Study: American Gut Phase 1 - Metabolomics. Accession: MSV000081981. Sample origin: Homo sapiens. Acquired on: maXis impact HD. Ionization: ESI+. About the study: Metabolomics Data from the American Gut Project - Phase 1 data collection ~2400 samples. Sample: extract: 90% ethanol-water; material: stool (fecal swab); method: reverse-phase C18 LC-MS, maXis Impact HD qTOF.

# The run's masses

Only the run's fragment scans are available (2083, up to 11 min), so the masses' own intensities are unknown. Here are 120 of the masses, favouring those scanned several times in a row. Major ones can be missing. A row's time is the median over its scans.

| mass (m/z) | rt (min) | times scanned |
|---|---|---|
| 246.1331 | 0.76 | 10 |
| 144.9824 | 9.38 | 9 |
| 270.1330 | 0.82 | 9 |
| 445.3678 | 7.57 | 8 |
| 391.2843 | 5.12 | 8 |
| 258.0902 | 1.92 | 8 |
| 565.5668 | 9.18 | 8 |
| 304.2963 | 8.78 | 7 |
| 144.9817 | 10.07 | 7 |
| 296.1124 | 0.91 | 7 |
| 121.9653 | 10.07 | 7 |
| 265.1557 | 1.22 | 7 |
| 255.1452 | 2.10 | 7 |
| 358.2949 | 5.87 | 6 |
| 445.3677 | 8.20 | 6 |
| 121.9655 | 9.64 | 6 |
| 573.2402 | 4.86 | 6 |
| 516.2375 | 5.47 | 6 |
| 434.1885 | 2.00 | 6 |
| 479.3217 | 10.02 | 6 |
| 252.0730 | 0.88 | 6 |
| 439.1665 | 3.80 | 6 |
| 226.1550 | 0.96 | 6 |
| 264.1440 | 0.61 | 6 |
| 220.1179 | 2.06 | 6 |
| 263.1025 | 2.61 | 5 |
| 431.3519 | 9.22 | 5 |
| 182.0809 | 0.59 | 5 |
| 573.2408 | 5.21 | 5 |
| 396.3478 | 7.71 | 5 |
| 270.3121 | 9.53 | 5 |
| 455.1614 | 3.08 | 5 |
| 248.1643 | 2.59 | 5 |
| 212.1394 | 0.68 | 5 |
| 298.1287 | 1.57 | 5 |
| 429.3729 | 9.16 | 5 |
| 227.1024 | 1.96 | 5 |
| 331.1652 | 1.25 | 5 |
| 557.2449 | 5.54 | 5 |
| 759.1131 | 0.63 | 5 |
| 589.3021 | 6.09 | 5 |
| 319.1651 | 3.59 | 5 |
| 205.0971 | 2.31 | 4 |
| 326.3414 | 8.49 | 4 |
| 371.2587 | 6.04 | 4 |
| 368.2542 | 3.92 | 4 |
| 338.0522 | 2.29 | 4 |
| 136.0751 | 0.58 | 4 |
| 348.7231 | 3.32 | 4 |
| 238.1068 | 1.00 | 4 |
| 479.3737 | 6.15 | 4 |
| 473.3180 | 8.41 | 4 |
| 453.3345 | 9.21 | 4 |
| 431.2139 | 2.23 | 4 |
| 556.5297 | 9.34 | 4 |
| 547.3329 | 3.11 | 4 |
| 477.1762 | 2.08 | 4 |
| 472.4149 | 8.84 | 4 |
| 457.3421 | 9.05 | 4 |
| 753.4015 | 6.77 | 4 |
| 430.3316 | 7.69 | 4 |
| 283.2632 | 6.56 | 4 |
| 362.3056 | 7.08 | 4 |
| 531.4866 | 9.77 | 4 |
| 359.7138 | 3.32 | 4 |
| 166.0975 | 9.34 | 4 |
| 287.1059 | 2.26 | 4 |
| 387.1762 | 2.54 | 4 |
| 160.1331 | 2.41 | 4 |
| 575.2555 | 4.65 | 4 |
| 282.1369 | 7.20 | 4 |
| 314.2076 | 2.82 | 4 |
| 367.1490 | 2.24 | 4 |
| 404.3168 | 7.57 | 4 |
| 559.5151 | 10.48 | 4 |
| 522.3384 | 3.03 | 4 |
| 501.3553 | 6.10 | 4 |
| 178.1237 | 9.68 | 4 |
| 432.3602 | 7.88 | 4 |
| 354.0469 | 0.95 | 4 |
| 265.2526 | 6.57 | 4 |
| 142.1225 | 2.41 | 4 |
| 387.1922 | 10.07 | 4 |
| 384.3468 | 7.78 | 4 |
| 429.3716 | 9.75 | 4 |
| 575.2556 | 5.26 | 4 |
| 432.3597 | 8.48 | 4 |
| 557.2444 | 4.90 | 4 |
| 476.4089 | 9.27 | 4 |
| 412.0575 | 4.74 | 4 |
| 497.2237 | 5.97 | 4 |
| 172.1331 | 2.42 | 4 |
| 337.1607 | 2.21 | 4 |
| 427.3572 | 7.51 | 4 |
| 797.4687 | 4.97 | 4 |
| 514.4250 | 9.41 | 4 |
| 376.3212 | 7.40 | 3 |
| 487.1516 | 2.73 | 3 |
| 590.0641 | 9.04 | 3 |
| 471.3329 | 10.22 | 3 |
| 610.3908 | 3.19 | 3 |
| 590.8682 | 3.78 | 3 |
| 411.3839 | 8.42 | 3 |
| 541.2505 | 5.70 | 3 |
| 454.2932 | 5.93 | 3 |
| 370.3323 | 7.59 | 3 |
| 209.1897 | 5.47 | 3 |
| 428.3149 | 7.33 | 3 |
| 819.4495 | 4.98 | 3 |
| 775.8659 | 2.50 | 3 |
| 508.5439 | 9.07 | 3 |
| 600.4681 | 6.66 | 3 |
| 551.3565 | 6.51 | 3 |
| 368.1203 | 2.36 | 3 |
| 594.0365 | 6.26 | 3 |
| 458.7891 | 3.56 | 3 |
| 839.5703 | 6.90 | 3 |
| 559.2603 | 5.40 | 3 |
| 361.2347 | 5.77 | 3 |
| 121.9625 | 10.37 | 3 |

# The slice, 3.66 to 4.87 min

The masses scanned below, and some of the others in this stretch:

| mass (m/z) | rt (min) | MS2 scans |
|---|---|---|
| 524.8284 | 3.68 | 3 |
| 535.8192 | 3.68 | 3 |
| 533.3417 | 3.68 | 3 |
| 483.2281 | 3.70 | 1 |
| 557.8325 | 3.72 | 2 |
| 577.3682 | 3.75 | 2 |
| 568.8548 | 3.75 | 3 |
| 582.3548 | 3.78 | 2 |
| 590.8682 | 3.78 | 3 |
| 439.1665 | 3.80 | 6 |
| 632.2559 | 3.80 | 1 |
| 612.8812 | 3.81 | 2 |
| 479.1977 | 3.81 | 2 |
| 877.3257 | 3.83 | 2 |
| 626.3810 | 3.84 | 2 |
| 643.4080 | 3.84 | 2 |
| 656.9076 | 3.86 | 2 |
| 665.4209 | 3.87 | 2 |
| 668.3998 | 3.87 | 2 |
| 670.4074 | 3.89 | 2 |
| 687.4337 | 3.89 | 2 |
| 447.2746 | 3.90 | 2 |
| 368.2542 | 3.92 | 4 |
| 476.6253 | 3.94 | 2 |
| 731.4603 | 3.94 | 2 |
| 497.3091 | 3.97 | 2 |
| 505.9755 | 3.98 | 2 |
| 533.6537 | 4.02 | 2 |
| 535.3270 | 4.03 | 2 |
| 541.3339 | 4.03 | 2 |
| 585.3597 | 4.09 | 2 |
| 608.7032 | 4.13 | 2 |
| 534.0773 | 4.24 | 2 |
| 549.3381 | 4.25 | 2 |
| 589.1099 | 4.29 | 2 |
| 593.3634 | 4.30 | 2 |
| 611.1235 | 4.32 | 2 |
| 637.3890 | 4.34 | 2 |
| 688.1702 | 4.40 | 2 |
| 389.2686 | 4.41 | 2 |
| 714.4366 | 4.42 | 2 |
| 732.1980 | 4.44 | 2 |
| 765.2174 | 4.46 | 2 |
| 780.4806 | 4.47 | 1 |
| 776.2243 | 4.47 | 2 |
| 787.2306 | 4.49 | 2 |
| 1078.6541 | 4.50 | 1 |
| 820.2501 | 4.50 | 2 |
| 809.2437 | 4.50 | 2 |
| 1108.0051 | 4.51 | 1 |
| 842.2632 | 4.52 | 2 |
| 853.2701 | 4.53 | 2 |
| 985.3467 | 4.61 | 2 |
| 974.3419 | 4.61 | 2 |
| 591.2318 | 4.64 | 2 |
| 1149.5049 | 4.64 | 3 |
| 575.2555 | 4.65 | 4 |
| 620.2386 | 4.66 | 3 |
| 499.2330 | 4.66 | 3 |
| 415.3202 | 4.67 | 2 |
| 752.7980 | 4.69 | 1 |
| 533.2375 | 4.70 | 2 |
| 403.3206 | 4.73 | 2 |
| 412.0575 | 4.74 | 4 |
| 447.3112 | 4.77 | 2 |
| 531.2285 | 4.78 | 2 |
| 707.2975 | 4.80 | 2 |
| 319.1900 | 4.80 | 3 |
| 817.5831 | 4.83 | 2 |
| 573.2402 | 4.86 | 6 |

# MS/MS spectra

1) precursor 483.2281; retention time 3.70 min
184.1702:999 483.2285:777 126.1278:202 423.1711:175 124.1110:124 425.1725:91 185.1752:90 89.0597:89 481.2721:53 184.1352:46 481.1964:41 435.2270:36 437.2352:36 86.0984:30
Fragments with one fitting formula: 126.1278 C8H16N+, 89.0597 C4H9O2+.

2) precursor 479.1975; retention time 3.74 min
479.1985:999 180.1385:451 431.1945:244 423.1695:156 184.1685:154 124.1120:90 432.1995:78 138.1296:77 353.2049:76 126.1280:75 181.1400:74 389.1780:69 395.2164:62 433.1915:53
Tentative composition C21H36ClN2O6S+.
Peak formulas, by exact mass: 124.1120 C8H14N+; 126.1280 C8H16N+; 180.1385 C11H18NO+; 184.1685 C11H22NO+; 353.2049 C18H29N2O5+; 389.1780 C19H32ClNO3S+•; 395.2164 C20H31N2O6+; 423.1695 C18H32ClN2O5S+ loss of C3H4O; 431.1945 C20H32ClN2O6+ loss of CH4S; 433.1915 C20H34ClN2O4S+ loss of CH2O2; 479.1985 C21H36ClN2O6S+ (precursor)
Candidates for C21H35ClN2O6S [M+H]+, with the chance of each: C=CCC1CCOC2C(CNC2C(=O)NC(C(C)Cl)C2OC(SC)C(O)C(O)C2O)C1 (15%); none of these (85%)

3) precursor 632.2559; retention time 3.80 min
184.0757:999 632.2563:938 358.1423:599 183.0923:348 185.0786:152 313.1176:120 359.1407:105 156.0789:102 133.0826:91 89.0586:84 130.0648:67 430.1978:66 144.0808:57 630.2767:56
Fragments with one fitting formula: 144.0808 C10H10N+, 130.0648 C9H8N+.

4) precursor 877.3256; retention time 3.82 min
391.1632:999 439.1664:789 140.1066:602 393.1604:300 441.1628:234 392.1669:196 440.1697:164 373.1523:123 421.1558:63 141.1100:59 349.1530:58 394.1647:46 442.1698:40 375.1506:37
Tentative composition C36H63Cl2N4O12S2+.
Peak formulas, by exact mass: 140.1066 C8H14NO+

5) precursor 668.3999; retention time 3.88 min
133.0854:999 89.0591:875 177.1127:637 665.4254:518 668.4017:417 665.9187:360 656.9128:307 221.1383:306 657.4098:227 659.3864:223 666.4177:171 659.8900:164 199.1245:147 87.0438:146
Tentative composition C35H58NO11+. Another ion of the same compound would help confirm this.
Peak formulas, by exact mass: 87.0438 C4H7O2+; 89.0591 C4H9O2+; 221.1383 C10H21O5+; 668.4017 C35H58NO11+ (precursor)

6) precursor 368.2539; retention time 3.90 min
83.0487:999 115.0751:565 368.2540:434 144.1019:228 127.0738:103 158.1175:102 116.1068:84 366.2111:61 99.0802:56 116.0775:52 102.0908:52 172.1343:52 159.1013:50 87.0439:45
Likely formula C19H33N3O4 ([M+H]+, ion C19H34N3O4+). This scan alone may not settle the call.
Peak formulas, by exact mass: 83.0487 C5H7O+; 87.0439 C4H7O2+; 99.0802 C6H11O+; 102.0908 C5H12NO+; 115.0751 C6H11O2+; 116.1068 C6H14NO+; 144.1019 C7H14NO2+; 158.1175 C8H16NO2+; 159.1013 C8H15O3+; 368.2540 C19H34N3O4+ (precursor)

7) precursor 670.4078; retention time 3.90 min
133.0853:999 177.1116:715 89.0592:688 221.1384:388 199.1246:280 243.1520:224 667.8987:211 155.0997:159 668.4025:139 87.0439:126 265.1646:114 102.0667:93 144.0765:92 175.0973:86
Fragments with one fitting formula: 144.0765 C5H10N3O2+, 89.0592 C4H9O2+, 87.0439 C4H7O2+.

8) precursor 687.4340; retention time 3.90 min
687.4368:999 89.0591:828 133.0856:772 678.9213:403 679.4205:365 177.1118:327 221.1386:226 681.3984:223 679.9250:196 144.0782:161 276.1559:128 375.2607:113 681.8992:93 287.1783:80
Fragments with one fitting formula: 89.0591 C4H9O2+.

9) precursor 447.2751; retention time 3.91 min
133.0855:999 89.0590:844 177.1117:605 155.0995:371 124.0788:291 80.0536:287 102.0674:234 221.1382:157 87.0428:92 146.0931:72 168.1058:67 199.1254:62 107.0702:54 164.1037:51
Tentative composition C26H39O6+. Another ion of the same compound would help confirm this.
Peak formulas, by exact mass: 107.0702 C4H11O3+

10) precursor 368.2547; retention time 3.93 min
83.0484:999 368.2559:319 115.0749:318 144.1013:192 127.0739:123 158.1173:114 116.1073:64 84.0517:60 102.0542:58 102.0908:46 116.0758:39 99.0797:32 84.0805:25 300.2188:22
Likely formula C19H33N3O4 ([M+H]+, ion C19H34N3O4+). This scan alone may not settle the call.
Peak formulas, by exact mass: 83.0484 C5H7O+; 102.0542 C4H8NO2+; 102.0908 C5H12NO+; 115.0749 C6H11O2+; 116.1073 C6H14NO+; 144.1013 C7H14NO2+; 158.1173 C8H16NO2+; 368.2559 C19H34N3O4+ (precursor)

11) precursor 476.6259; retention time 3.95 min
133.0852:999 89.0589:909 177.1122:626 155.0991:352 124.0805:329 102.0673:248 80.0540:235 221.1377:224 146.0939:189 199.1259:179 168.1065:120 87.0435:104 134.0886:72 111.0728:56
Fragments with one fitting formula: 89.0589 C4H9O2+, 87.0435 C4H7O2+.

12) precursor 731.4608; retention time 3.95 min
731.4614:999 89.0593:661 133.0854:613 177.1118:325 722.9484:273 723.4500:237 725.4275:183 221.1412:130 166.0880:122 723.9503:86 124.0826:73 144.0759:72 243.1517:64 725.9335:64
Fragments with one fitting formula: 144.0759 C5H10N3O2+, 89.0593 C4H9O2+.

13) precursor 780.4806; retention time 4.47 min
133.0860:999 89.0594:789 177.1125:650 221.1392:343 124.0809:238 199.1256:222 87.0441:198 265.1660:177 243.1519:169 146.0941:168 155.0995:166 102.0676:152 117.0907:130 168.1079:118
Fragments with one fitting formula: 117.0907 C6H13O2+, 89.0594 C4H9O2+, 87.0441 C4H7O2+.

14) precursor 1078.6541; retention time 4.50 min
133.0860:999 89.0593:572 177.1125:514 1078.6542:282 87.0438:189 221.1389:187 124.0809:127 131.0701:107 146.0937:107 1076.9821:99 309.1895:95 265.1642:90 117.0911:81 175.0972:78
Tentative composition C47H100NO25+.
Peak formulas, by exact mass: 87.0438 C4H7O2+; 89.0593 C4H9O2+; 117.0911 C6H13O2+; 131.0701 C6H11O3+; 265.1642 C12H25O6+; 309.1895 C14H29O7+; 1078.6542 C47H100NO25+ (precursor)

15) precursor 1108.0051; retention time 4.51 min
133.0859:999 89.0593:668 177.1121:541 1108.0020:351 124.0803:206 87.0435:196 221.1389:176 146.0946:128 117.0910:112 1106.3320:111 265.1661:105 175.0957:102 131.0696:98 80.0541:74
Fragments with one fitting formula: 117.0910 C6H13O2+, 89.0593 C4H9O2+, 87.0435 C4H7O2+.

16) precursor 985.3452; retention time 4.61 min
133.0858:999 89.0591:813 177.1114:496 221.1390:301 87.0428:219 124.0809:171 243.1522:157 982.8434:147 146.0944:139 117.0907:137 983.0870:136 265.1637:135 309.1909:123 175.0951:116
Fragments with one fitting formula: 117.0907 C6H13O2+, 89.0591 C4H9O2+.

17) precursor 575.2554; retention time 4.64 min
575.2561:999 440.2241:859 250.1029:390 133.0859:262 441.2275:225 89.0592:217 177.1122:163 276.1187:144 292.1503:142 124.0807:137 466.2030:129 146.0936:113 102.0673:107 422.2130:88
para-Hydroxyatorvastatin, CC(C)c1c(C(=O)Nc2ccc(O)cc2)c(-c2ccccc2)c(-c2ccc(F)cc2)n1CCC(O)CC(O)CC(=O)O or a close isomer (C33H35FN2O6, [M+H]+). Class: Pyrroles.
Peak formulas, by exact mass: 250.1029 C17H13FN+; 276.1187 C19H15FN+; 422.2130 C26H29FNO3+; 466.2030 C27H29FNO5+; 575.2561 C33H36FN2O6+ (precursor)
Candidates for C33H35FN2O6 [M+H]+, with the chance of each: para-Hydroxyatorvastatin, CC(C)c1c(C(=O)Nc2ccc(O)cc2)c(-c2ccccc2)c(-c2ccc(F)cc2)n1CCC(O)CC(O)CC(=O)O (44%); ortho-Hydroxyatorvastatin, CC(C)c1c(C(=O)Nc2ccccc2O)c(-c2ccccc2)c(-c2ccc(F)cc2)n1CCC(O)CC(O)CC(=O)O (12%); none of these (44%)

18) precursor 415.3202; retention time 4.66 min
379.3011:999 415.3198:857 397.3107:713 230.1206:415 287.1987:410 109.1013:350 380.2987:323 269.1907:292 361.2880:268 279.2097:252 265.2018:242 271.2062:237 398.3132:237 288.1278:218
Composition C27H43O3+; not identified further.

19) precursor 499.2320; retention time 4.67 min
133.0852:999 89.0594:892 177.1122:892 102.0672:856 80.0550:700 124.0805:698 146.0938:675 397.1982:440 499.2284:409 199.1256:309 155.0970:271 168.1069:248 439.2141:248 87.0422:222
Tentative composition C28H35O8+. This scan alone may not settle the call.

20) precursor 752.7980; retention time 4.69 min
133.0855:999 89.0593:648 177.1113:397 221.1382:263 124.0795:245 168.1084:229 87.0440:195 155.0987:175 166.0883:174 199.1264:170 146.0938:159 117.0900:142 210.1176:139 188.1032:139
Fragments with one fitting formula: 89.0593 C4H9O2+, 87.0440 C4H7O2+.

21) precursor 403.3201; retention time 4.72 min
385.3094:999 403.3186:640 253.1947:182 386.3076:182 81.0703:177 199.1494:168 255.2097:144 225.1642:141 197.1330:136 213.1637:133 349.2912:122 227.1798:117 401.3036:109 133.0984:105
Composition C26H43O3+; not identified further. Class: Steroids and steroid derivatives.
Peak formulas, by exact mass: 81.0703 C6H9+; 213.1637 C16H21+; 227.1798 C17H23+; 255.2097 C19H27+; 385.3094 C26H41O2+ loss of H2O; 403.3186 C26H43O3+ (precursor)
Candidates for C26H46O5 [M+H-2H2O]+, with the chance of each: CC(CCC(O)CCO)C1CCC2C3C(O)CC4CC(O)CCC4(C)C3CC(O)C12C (14%); none of these (86%)

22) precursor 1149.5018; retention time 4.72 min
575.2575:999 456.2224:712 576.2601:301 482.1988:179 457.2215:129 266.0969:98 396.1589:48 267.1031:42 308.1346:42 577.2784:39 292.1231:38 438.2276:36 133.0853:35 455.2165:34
Appears at about the same time as scan 17, and the two masses fit one molecule, C33H35FN2O6, as [M+H]+ there and [2M+H]+ here. That would make the ion C66H71F2N4O12+.

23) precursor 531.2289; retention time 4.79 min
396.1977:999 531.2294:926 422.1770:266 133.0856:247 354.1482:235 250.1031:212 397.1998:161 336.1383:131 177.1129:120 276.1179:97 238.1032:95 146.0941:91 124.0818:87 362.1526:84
Tentative composition C31H32FN2O5+.
Peak formulas, by exact mass: 250.1031 C17H13FN+; 276.1179 C19H15FN+; 362.1526 C26H20NO+; 396.1977 C24H27FNO3+; 531.2294 C31H32FN2O5+ (precursor)

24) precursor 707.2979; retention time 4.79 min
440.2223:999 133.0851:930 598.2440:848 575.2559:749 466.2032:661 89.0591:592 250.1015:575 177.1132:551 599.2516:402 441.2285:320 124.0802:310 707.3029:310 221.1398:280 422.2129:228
Precursor loses C5H8O4 to 575.2559. Fragments with one fitting formula: 89.0591 C4H9O2+.

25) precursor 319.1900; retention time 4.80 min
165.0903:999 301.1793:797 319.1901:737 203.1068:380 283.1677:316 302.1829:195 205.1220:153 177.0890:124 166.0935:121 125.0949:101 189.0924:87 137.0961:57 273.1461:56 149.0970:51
Likely formula C19H26O4 ([M+H]+, ion C19H27O4+).
Peak formulas, by exact mass: 125.0949 C8H13O+; 137.0961 C9H13O+; 165.0903 C10H13O2+; 203.1068 C13H15O2+; 205.1220 C13H17O2+; 283.1677 C19H23O2+ loss of 2 H2O; 301.1793 C19H25O3+ loss of H2O; 319.1901 C19H27O4+ (precursor)
Candidates for C19H26O4 [M+H]+, with the chance of each: Cc1c(C)c2c(c(C)c1O)C=CC(C)(CCCC(C)C(=O)O)O2 (in silico) (12%); none of these (88%)

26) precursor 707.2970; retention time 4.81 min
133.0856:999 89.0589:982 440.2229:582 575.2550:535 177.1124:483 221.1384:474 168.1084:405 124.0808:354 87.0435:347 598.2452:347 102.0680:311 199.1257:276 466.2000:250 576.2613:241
Precursor loses C5H8O4 to 575.2550. Fragments with one fitting formula: 89.0589 C4H9O2+, 87.0435 C4H7O2+.

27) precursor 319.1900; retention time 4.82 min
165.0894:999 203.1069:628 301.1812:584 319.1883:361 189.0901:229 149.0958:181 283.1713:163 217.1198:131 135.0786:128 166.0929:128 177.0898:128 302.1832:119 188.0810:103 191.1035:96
Composition C19H27O4+; not identified further.

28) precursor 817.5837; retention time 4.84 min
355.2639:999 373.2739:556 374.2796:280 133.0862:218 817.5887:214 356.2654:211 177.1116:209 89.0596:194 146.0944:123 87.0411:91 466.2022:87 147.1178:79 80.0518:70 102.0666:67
Tentative composition C48H81O10+.
Peak formulas, by exact mass: 373.2739 C24H37O3+; 374.2796 C24H38O3+•; 817.5887 C48H81O10+ (precursor)

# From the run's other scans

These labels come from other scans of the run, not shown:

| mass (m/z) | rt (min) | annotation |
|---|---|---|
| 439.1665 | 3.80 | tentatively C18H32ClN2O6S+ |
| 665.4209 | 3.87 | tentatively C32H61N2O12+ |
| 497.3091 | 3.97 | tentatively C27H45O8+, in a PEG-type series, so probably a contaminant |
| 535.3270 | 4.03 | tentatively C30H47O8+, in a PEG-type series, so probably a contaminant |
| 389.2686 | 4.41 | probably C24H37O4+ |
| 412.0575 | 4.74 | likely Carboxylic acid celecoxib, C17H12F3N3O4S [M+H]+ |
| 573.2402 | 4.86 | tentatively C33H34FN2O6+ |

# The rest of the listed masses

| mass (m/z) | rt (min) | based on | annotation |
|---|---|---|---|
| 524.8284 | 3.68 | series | likely a PEG-type polymer or detergent, in a series 44.026 Da apart in neutral mass |
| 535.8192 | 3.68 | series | likely a PEG-type polymer or detergent, in a series 44.026 Da apart in neutral mass |
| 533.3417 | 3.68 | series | likely a PEG-type polymer or detergent, in a series 44.026 Da apart in neutral mass |
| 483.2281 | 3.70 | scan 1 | unlabelled |
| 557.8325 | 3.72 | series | likely a PEG-type polymer or detergent, in a series 44.026 Da apart in neutral mass |
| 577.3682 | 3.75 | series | likely a PEG-type polymer or detergent, in a series 44.026 Da apart in neutral mass |
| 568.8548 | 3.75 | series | likely a PEG-type polymer or detergent, in a series 44.026 Da apart in neutral mass |
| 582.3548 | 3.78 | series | likely a PEG-type polymer or detergent, in a series 44.026 Da apart in neutral mass |
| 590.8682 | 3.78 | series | likely a PEG-type polymer or detergent, in a series 44.026 Da apart in neutral mass |
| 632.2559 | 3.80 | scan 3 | unlabelled |
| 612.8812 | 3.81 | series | likely a PEG-type polymer or detergent, in a series 44.026 Da apart in neutral mass |
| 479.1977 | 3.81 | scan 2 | tentatively C21H36ClN2O6S+ |
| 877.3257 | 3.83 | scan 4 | tentatively C36H63Cl2N4O12S2+ |
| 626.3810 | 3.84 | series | likely a PEG-type polymer or detergent, in a series 44.026 Da apart in neutral mass |
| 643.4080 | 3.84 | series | likely a PEG-type polymer or detergent, in a series 44.026 Da apart in neutral mass |
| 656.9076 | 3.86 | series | likely a PEG-type polymer or detergent, in a series 44.026 Da apart in neutral mass |
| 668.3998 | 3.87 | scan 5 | tentatively C35H58NO11+ |
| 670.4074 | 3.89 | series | likely a PEG-type polymer or detergent, in a series 44.026 Da apart in neutral mass |
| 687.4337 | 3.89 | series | likely a PEG-type polymer or detergent, in a series 44.026 Da apart in neutral mass |
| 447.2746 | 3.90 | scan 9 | tentatively C26H39O6+, in a PEG-type series, so probably a contaminant |
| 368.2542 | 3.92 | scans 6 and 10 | probably C19H33N3O4 [M+H]+ |
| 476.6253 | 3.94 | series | likely a PEG-type polymer or detergent, in a series 44.026 Da apart in neutral mass |
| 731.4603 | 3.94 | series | likely a PEG-type polymer or detergent, in a series 44.026 Da apart in neutral mass |
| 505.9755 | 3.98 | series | likely a PEG-type polymer or detergent, in a series 44.026 Da apart in neutral mass |
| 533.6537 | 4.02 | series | likely a PEG-type polymer or detergent, in a series 44.026 Da apart in neutral mass |
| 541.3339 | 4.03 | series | likely a PEG-type polymer or detergent, in a series 44.026 Da apart in neutral mass |
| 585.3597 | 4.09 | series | likely a PEG-type polymer or detergent, in a series 44.026 Da apart in neutral mass |
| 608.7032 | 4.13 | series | likely a PEG-type polymer or detergent, in a series 44.026 Da apart in neutral mass |
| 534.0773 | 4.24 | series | likely a PEG-type polymer or detergent, in a series 44.026 Da apart in neutral mass |
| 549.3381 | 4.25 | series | likely a PEG-type polymer or detergent, in a series 44.026 Da apart in neutral mass |
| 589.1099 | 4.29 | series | likely a PEG-type polymer or detergent, in a series 44.026 Da apart in neutral mass |
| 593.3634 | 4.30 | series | likely a PEG-type polymer or detergent, in a series 44.026 Da apart in neutral mass |
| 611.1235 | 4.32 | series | likely a PEG-type polymer or detergent, in a series 44.026 Da apart in neutral mass |
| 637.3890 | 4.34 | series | likely a PEG-type polymer or detergent, in a series 44.026 Da apart in neutral mass |
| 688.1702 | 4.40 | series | likely a PEG-type polymer or detergent, in a series 44.026 Da apart in neutral mass |
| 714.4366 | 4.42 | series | likely a PEG-type polymer or detergent, in a series 44.026 Da apart in neutral mass |
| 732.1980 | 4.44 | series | likely a PEG-type polymer or detergent, in a series 44.026 Da apart in neutral mass |
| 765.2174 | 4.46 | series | likely a PEG-type polymer or detergent, in a series 44.026 Da apart in neutral mass |
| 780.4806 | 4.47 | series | likely a PEG-type polymer or detergent, in a series 44.026 Da apart in neutral mass |
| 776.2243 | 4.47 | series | likely a PEG-type polymer or detergent, in a series 44.026 Da apart in neutral mass |
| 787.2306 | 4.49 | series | likely a PEG-type polymer or detergent, in a series 44.026 Da apart in neutral mass |
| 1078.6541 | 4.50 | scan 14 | tentatively C47H100NO25+ |
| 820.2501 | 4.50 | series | likely a PEG-type polymer or detergent, in a series 44.026 Da apart in neutral mass |
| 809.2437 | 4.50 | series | likely a PEG-type polymer or detergent, in a series 44.026 Da apart in neutral mass |
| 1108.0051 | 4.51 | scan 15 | unlabelled |
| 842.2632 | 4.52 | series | likely a PEG-type polymer or detergent, in a series 44.026 Da apart in neutral mass |
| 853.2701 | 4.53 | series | likely a PEG-type polymer or detergent, in a series 44.026 Da apart in neutral mass |
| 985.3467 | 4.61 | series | likely a PEG-type polymer or detergent, in a series 44.026 Da apart in neutral mass |
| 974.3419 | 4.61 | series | likely a PEG-type polymer or detergent, in a series 44.026 Da apart in neutral mass |
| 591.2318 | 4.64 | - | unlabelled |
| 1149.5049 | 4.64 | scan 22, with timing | probably [2M+H]+ of the molecule that gives 575.2555 (para-Hydroxyatorvastatin or an isomer) |
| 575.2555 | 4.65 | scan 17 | para-Hydroxyatorvastatin or an isomer, C33H35FN2O6 [M+H]+ |
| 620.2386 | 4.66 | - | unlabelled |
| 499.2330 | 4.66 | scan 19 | tentatively C28H35O8+ |
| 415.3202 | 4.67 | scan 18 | probably C27H43O3+ |
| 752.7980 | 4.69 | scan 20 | unlabelled |
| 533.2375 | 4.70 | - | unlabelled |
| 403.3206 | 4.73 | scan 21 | C26H43O3+ |
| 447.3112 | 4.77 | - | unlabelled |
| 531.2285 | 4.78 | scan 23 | tentatively C31H32FN2O5+ |
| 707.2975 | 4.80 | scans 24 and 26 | unlabelled |
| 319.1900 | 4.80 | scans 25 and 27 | probably C19H26O4 [M+H]+ |
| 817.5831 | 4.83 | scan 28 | tentatively C48H81O10+ |

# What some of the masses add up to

- At 4.65 min, 2 masses probably come from one molecule, para-Hydroxyatorvastatin or an isomer (C33H35FN2O6): 575.2555 [M+H]+ and 1149.5049 [2M+H]+.